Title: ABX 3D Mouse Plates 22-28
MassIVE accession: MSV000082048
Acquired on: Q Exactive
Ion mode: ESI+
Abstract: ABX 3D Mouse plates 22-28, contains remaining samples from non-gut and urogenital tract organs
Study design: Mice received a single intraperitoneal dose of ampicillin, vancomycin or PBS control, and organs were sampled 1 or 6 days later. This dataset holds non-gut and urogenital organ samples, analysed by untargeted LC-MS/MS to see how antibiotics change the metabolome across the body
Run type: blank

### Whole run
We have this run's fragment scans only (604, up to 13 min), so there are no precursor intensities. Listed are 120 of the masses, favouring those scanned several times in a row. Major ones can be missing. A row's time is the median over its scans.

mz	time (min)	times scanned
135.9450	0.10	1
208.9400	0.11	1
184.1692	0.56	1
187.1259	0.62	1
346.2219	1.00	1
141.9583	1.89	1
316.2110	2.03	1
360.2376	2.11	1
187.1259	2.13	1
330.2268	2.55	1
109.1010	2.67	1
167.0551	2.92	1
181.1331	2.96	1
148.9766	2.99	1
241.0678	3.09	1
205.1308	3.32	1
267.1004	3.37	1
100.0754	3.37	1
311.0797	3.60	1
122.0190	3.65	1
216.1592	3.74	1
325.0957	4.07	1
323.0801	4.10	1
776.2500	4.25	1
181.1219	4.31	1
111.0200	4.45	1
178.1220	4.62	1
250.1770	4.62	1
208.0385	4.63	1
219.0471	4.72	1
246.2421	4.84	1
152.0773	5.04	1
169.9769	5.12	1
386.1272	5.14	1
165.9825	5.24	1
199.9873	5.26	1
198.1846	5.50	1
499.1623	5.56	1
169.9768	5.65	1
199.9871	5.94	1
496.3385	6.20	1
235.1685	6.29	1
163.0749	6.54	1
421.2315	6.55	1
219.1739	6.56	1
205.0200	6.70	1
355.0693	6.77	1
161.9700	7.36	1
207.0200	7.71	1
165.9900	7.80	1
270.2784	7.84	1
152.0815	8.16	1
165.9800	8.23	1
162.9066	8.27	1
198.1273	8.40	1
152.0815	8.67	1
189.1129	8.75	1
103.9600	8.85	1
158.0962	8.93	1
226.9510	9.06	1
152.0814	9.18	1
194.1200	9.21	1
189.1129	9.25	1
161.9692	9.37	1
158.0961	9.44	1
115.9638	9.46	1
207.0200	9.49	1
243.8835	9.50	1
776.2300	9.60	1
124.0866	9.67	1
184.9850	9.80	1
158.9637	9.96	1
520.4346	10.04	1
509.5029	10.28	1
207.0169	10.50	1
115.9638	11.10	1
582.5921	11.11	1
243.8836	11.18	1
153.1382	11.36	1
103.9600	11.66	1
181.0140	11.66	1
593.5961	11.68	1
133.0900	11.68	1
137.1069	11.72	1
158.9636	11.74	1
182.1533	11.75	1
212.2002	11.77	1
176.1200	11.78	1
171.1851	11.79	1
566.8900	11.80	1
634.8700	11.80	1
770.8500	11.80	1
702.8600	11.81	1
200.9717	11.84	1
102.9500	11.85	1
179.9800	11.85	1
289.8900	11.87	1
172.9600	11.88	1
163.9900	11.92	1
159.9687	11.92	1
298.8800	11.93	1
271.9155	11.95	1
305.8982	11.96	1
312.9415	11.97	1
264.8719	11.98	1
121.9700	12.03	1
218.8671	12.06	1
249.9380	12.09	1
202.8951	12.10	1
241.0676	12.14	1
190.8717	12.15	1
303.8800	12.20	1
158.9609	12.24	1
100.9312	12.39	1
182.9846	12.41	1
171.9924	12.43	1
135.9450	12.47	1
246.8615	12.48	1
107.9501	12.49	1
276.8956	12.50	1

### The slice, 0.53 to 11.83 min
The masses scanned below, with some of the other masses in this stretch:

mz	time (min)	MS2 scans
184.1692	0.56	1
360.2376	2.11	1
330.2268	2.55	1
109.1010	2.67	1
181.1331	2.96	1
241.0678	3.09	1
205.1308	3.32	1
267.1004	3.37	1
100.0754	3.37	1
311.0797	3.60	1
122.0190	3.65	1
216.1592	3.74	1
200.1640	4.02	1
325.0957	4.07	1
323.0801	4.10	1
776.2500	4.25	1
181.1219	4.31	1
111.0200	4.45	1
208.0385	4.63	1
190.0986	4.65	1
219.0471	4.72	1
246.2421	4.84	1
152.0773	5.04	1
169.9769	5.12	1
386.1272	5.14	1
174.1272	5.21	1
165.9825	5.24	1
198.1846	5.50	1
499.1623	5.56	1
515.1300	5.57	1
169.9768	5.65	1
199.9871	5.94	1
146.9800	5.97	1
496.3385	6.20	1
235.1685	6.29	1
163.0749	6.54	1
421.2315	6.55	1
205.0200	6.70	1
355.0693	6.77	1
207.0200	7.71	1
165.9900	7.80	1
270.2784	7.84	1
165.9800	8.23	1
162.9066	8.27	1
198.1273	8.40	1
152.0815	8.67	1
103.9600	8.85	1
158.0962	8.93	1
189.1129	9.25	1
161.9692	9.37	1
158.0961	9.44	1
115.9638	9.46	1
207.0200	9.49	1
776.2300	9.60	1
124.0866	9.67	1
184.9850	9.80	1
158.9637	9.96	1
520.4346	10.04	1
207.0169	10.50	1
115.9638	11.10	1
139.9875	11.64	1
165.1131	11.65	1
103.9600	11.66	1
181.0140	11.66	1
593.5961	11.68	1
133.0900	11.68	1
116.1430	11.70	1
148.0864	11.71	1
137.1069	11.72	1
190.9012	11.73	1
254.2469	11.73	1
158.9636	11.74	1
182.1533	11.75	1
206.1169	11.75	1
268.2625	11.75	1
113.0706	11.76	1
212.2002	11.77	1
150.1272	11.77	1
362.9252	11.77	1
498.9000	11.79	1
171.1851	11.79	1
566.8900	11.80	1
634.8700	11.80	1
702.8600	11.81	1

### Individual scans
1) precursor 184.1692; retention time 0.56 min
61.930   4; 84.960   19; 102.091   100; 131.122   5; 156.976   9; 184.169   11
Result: Likely formula C11H21NO ([M+H]+, ion C11H22NO+).
Assigned peaks: 102.091 C5H12NO+ loss of C6H10; 184.169 precursor

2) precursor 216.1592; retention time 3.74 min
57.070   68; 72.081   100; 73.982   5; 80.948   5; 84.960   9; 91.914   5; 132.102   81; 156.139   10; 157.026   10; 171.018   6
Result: Likely formula C11H21NO3 ([M+H]+, ion C11H22NO3+). Class: Carboxylic acids and derivatives.
Assigned peaks: 57.070 C4H9+; 72.081 C4H10N+; 132.102 C6H14NO2+ loss of C5H8O; 156.139 C9H18NO+ loss of C2H4O2

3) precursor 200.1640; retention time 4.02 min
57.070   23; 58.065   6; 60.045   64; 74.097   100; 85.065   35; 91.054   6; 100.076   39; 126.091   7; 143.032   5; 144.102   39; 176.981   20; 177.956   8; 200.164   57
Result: The ion is C11H22NO2+.
Assigned peaks: 57.070 C4H9+; 58.065 C3H8N+; 60.045 C2H6NO+; 74.097 C4H12N+; 85.065 C5H9O+; 91.054 C7H7+; 100.076 C5H10NO+; 126.091 C7H12NO+ loss of C4H10O; 144.102 C7H14NO2+ loss of C4H8; 200.164 precursor

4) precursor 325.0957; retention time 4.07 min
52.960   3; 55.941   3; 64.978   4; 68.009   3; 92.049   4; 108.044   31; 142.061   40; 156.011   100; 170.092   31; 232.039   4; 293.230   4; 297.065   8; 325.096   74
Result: Likely formula C13H16N4O4S ([M+H]+, ion C13H17N4O4S+). Class: Benzene and substituted derivatives.
Assigned peaks: 92.049 C6H6N+; 108.044 C6H6NO+; 142.061 C5H8N3O2+; 156.011 C6H6NO2S+; 170.092 C7H12N3O2+; 232.039 C7H10N3O4S+ loss of C6H7N; 297.065 C11H13N4O4S+ loss of C2H4; 325.096 precursor
Ranked candidates for C13H16N4O4S [M+H]+: CCOc1nc(NS(=O)(=O)c2ccc(N)cc2)cc(OC)n1 (in silico), p=0.09; CCOc1cc(NS(=O)(=O)c2ccc(N)cc2)nc(OC)n1 (in silico), p=0.05; CCOc1cc(OC)nc(NS(=O)(=O)c2ccc(N)cc2)n1 (in silico), p=0.03; none of these, p=0.83

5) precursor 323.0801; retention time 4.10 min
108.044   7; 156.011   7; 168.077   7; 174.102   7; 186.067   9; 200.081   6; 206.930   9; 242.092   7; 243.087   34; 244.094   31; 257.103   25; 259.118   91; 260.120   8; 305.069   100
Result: Likely formula C13H14N4O4S ([M+H]+, ion C13H15N4O4S+).
Assigned peaks: 108.044 C6H6NO+; 156.011 C6H6NO2S+; 168.077 C7H10N3O2+; 174.102 C10H12N3+; 186.067 C10H8N3O+; 200.081 C11H10N3O+; 242.092 C13H12N3O2+ loss of H3NO2S; 243.087 C12H11N4O2+ loss of CH4O2S; 244.094 C12H12N4O2+•; 257.103 C13H13N4O2+ loss of H2O2S; 259.118 C13H15N4O2+ loss of O2S; 305.069 C13H13N4O3S+ loss of H2O

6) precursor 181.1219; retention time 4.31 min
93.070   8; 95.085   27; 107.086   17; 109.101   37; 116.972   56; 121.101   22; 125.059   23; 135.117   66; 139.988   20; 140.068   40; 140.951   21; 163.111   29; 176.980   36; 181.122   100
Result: Likely formula C11H16O2 ([M+H]+, ion C11H17O2+).
Assigned peaks: 93.070 C7H9+ loss of C4H8O2; 95.085 C7H11+ loss of C4H6O2; 107.086 C8H11+ loss of C3H6O2; 109.101 C8H13+ loss of C3H4O2; 121.101 C9H13+ loss of C2H4O2; 125.059 C7H9O2+ loss of C4H8; 135.117 C10H15+ loss of CH2O2; 163.111 C11H15O+ loss of H2O; 181.122 precursor
Ranked candidates for C11H16O2 [M+H]+: Dihydroactinidiolide, CC1(C)CCCC2(C)OC(=O)C=C12, p=0.33; C=C1C2(C(=O)O)CCC(C2)C1(C)C, p=0.04; 1,2,6-trimethyl-4-oxatricyclo[4.2.1.03,7]nonan-5-one, CC1C2OC(=O)C3(C)CC1(C)CC23, p=0.04; C=C1C(=O)OC2(C)CCC1C2(C)C (in silico), p=0.03; none of these, p=0.56

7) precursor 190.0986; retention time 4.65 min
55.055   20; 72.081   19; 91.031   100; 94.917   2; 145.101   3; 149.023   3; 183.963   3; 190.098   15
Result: No confident formula. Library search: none.

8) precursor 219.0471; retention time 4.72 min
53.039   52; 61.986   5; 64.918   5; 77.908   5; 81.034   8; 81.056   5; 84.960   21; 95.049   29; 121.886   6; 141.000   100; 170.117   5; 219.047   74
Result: C12H10O2S, seen as [M+H]+; assigned to Diphenylsulfone, O=S(=O)(c1ccccc1)c1ccccc1. Class: Benzene and substituted derivatives.
Assigned peaks: 53.039 C4H5+; 81.034 C5H5O+; 95.049 C6H7O+; 141.000 C6H5O2S+ from *S(=O)(=O)c1ccccc1; 219.047 precursor
Ranked candidates for C12H10O2S [M+H]+: Diphenylsulfone, O=S(=O)(c1ccccc1)c1ccccc1, p=0.94; none of these, p=0.06

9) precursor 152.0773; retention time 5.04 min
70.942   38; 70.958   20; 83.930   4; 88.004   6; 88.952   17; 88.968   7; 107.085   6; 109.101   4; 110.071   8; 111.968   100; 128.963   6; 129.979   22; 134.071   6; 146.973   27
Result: No confident formula. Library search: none.

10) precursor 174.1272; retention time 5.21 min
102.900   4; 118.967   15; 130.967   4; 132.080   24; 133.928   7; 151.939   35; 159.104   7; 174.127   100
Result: Likely formula C12H15N ([M+H]+, ion C12H16N+).

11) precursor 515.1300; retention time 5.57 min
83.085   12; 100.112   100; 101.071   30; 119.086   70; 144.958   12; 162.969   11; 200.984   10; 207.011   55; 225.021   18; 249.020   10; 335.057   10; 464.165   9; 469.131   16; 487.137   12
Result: Best ion formula, uncertain: C28H28NaO4S2+. This ion alone may not settle the call.

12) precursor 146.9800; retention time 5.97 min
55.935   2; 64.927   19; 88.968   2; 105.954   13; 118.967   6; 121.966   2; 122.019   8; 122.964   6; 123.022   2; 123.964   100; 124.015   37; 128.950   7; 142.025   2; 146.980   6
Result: Likely inorganic or metal-containing ion. This scan alone may not settle the call.

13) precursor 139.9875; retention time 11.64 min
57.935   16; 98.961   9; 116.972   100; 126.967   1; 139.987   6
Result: Likely inorganic or metal-containing ion.

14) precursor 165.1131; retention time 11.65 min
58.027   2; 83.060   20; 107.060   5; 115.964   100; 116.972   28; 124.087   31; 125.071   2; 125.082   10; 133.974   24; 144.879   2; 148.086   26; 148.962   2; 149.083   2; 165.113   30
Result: Best ion formula, uncertain: C8H13N4+. Some main peaks are unassigned, so the spectrum may be mixed.

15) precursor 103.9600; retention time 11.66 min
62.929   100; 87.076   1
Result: Likely inorganic or metal-containing ion. This scan alone may not settle the call.

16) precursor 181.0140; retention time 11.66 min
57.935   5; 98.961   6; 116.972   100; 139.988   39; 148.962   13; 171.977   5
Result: Likely inorganic or metal-containing ion.

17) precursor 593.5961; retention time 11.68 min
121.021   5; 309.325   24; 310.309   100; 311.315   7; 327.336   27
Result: [M+H]+ of C38H76N2O2; probably CCCCCCCCCCCCCCCCCC(=O)NCCNC(=O)CCCCCCCCCCCCCCCCC or a near isomer. Class: Fatty Acyls.
Assigned peaks: 309.325 C20H41N2+; 310.309 C20H40NO+; 327.336 C20H43N2O+

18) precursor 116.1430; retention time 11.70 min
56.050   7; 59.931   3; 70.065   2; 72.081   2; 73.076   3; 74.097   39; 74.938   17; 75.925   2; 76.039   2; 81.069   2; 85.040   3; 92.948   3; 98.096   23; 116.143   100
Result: Likely formula C7H17N ([M+H]+, ion C7H18N+).

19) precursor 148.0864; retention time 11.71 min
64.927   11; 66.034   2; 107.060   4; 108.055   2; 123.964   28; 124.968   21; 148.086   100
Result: Best ion formula, uncertain: C8H10N3+.

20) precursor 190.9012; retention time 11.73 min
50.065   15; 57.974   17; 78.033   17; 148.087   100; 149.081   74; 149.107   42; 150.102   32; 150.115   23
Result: No confident formula. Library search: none.

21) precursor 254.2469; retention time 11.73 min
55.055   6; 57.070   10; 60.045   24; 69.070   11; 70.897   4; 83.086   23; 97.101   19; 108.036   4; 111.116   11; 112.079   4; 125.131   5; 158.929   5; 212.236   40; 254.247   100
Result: Likely formula C16H31NO ([M+H]+, ion C16H32NO+).
Assigned peaks: 55.055 C4H7+; 57.070 C4H9+; 60.045 C2H6NO+; 69.070 C5H9+; 83.086 C6H11+; 97.101 C7H13+; 111.116 C8H15+; 212.236 C14H30N+ loss of C2H2O; 254.247 precursor

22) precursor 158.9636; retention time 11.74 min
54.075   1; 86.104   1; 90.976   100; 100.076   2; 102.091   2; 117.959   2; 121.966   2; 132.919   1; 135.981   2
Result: Likely salt cluster ion.

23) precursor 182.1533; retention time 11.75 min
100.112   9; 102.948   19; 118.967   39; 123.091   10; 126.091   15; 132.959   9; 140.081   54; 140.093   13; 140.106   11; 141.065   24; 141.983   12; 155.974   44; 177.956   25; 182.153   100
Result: Best ion formula, uncertain: C11H20NO+. Some main peaks are unassigned, so the spectrum may be mixed.

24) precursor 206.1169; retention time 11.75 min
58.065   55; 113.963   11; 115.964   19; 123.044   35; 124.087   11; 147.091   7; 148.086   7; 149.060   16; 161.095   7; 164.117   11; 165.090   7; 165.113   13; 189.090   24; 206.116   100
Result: Neutral losses: NH3 to 189.090, CH3NO to 161.095. Ranked ion formulas (unconfirmed): C12H16NO2+, score 0.68. If C12H16NO2+: fragment formulas: 189.090 C12H13O2+, 149.060 C9H9O2+, 123.044 C7H7O2+, 58.065 C3H8N+. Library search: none.

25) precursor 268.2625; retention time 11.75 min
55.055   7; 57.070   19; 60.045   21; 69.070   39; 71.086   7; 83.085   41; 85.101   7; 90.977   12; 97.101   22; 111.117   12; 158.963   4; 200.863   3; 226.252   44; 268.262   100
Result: Best ion formula, uncertain: C17H34NO+.
Assigned peaks: 55.055 C4H7+; 57.070 C4H9+; 60.045 C2H6NO+; 69.070 C5H9+; 71.086 C5H11+; 83.085 C6H11+; 85.101 C6H13+; 97.101 C7H13+; 111.117 C8H15+; 226.252 C15H32N+ loss of C2H2O; 268.262 precursor

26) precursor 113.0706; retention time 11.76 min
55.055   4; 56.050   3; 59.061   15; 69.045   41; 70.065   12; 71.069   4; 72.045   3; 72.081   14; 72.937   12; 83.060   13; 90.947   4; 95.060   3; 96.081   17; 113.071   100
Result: Likely formula C5H8N2O ([M+H]+, ion C5H9N2O+).
Assigned peaks: 55.055 C4H7+ loss of CH2N2O; 56.050 C3H6N+ loss of C2H3NO; 59.061 C2H7N2+ loss of C3H2O; 69.045 C3H5N2+ loss of C2H4O; 70.065 C4H8N+ loss of HNCO; 72.045 C3H6NO+ loss of C2H3N; 83.060 C4H7N2+ loss of CH2O; 95.060 C5H7N2+ loss of H2O; 113.071 precursor
Ranked candidates for C5H8N2O [M+H]+: OCCn1ccnc1, p=0.18; none of these, p=0.82

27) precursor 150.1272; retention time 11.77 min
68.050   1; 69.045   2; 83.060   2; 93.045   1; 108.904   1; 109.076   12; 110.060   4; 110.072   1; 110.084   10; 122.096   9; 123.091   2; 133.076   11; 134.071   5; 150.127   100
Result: The ion is C10H16N+.

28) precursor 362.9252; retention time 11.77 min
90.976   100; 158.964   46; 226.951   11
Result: Likely salt cluster ion.

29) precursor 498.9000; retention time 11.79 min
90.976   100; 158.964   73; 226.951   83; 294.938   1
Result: Likely salt cluster ion.

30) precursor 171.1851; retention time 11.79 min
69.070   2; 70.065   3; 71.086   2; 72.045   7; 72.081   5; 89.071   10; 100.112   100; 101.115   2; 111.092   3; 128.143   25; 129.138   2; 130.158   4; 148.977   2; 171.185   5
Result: The ion is C10H23N2+.
Assigned peaks: 72.081 C4H10N+ loss of C6H13N; 100.112 C6H14N+ loss of C4H9N; 128.143 C8H18N+ loss of C2H5N; 130.158 C8H20N+ loss of C2H3N; 171.185 precursor

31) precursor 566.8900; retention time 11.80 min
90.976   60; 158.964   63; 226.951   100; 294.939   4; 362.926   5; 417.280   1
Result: Likely salt cluster ion.

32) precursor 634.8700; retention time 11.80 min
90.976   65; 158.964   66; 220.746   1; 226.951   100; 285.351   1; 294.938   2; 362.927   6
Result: Likely inorganic or metal-containing ion.

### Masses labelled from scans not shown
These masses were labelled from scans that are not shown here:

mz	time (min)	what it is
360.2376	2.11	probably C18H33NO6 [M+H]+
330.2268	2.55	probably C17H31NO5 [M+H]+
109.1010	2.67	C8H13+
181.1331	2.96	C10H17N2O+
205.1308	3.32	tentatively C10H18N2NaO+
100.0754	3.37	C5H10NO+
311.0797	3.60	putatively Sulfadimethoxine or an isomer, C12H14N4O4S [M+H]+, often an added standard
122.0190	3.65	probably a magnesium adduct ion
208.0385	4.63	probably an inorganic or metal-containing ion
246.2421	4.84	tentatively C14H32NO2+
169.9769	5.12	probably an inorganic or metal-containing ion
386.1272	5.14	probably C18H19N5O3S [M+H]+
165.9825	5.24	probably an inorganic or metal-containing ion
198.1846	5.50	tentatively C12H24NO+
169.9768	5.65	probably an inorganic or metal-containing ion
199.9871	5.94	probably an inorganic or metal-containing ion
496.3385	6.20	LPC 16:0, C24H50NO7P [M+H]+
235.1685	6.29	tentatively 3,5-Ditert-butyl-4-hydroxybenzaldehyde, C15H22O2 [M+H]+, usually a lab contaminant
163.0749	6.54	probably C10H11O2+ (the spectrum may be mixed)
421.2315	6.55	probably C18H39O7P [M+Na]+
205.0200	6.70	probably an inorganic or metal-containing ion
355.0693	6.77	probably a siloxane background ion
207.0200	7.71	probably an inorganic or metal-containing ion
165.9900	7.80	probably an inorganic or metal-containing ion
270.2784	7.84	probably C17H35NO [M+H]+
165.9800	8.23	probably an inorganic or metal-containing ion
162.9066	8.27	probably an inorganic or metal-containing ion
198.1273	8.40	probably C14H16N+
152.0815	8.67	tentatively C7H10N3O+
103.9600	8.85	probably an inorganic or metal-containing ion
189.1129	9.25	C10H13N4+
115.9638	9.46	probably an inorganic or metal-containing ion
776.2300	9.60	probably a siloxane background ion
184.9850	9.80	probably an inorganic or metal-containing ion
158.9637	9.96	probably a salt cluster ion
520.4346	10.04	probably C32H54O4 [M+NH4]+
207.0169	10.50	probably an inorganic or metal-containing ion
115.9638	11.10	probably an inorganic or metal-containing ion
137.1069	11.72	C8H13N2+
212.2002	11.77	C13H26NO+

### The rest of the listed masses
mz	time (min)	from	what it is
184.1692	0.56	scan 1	probably C11H21NO [M+H]+
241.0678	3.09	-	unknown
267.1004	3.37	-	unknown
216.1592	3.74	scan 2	probably C11H21NO3 [M+H]+
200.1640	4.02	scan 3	C11H22NO2+
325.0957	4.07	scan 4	probably C13H16N4O4S [M+H]+
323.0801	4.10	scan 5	probably C13H14N4O4S [M+H]+
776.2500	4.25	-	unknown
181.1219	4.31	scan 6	probably C11H16O2 [M+H]+
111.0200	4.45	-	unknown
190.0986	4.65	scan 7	unknown
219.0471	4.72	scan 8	Diphenylsulfone, C12H10O2S [M+H]+, usually a lab contaminant
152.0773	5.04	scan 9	unknown
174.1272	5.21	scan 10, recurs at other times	probably C12H15N [M+H]+ (perhaps background, or a peak's tail)
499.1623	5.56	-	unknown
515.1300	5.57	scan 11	tentatively C28H28NaO4S2+
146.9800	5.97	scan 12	probably an inorganic or metal-containing ion
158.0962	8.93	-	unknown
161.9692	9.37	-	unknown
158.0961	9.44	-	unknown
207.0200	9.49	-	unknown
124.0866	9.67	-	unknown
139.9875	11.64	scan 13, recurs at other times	probably an inorganic or metal-containing ion (perhaps background, or a peak's tail)
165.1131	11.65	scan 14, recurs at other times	tentatively C8H13N4+ (the spectrum may be mixed) (perhaps background, or a peak's tail)
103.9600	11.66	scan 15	probably an inorganic or metal-containing ion
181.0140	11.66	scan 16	probably an inorganic or metal-containing ion
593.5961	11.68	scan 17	likely CCCCCCCCCCCCCCCCCC(=O)NCCNC(=O)CCCCCCCCCCCCCCCCC or an isomer, C38H76N2O2 [M+H]+, usually a lab contaminant
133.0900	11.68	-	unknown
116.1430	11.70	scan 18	probably C7H17N [M+H]+
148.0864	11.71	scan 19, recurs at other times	tentatively C8H10N3+ (perhaps background, or a peak's tail)
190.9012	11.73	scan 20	unknown
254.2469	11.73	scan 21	probably C16H31NO [M+H]+
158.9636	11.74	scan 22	probably a salt cluster ion
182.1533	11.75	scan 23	tentatively C11H20NO+ (the spectrum may be mixed)
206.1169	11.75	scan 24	unknown
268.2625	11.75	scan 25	tentatively C17H34NO+
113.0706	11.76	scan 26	probably C5H8N2O [M+H]+
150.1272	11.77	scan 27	probably C10H16N+
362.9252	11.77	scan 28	probably a salt cluster ion
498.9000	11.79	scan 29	probably a salt cluster ion
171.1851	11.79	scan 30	C10H23N2+
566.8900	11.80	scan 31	probably a salt cluster ion
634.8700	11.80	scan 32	probably an inorganic or metal-containing ion
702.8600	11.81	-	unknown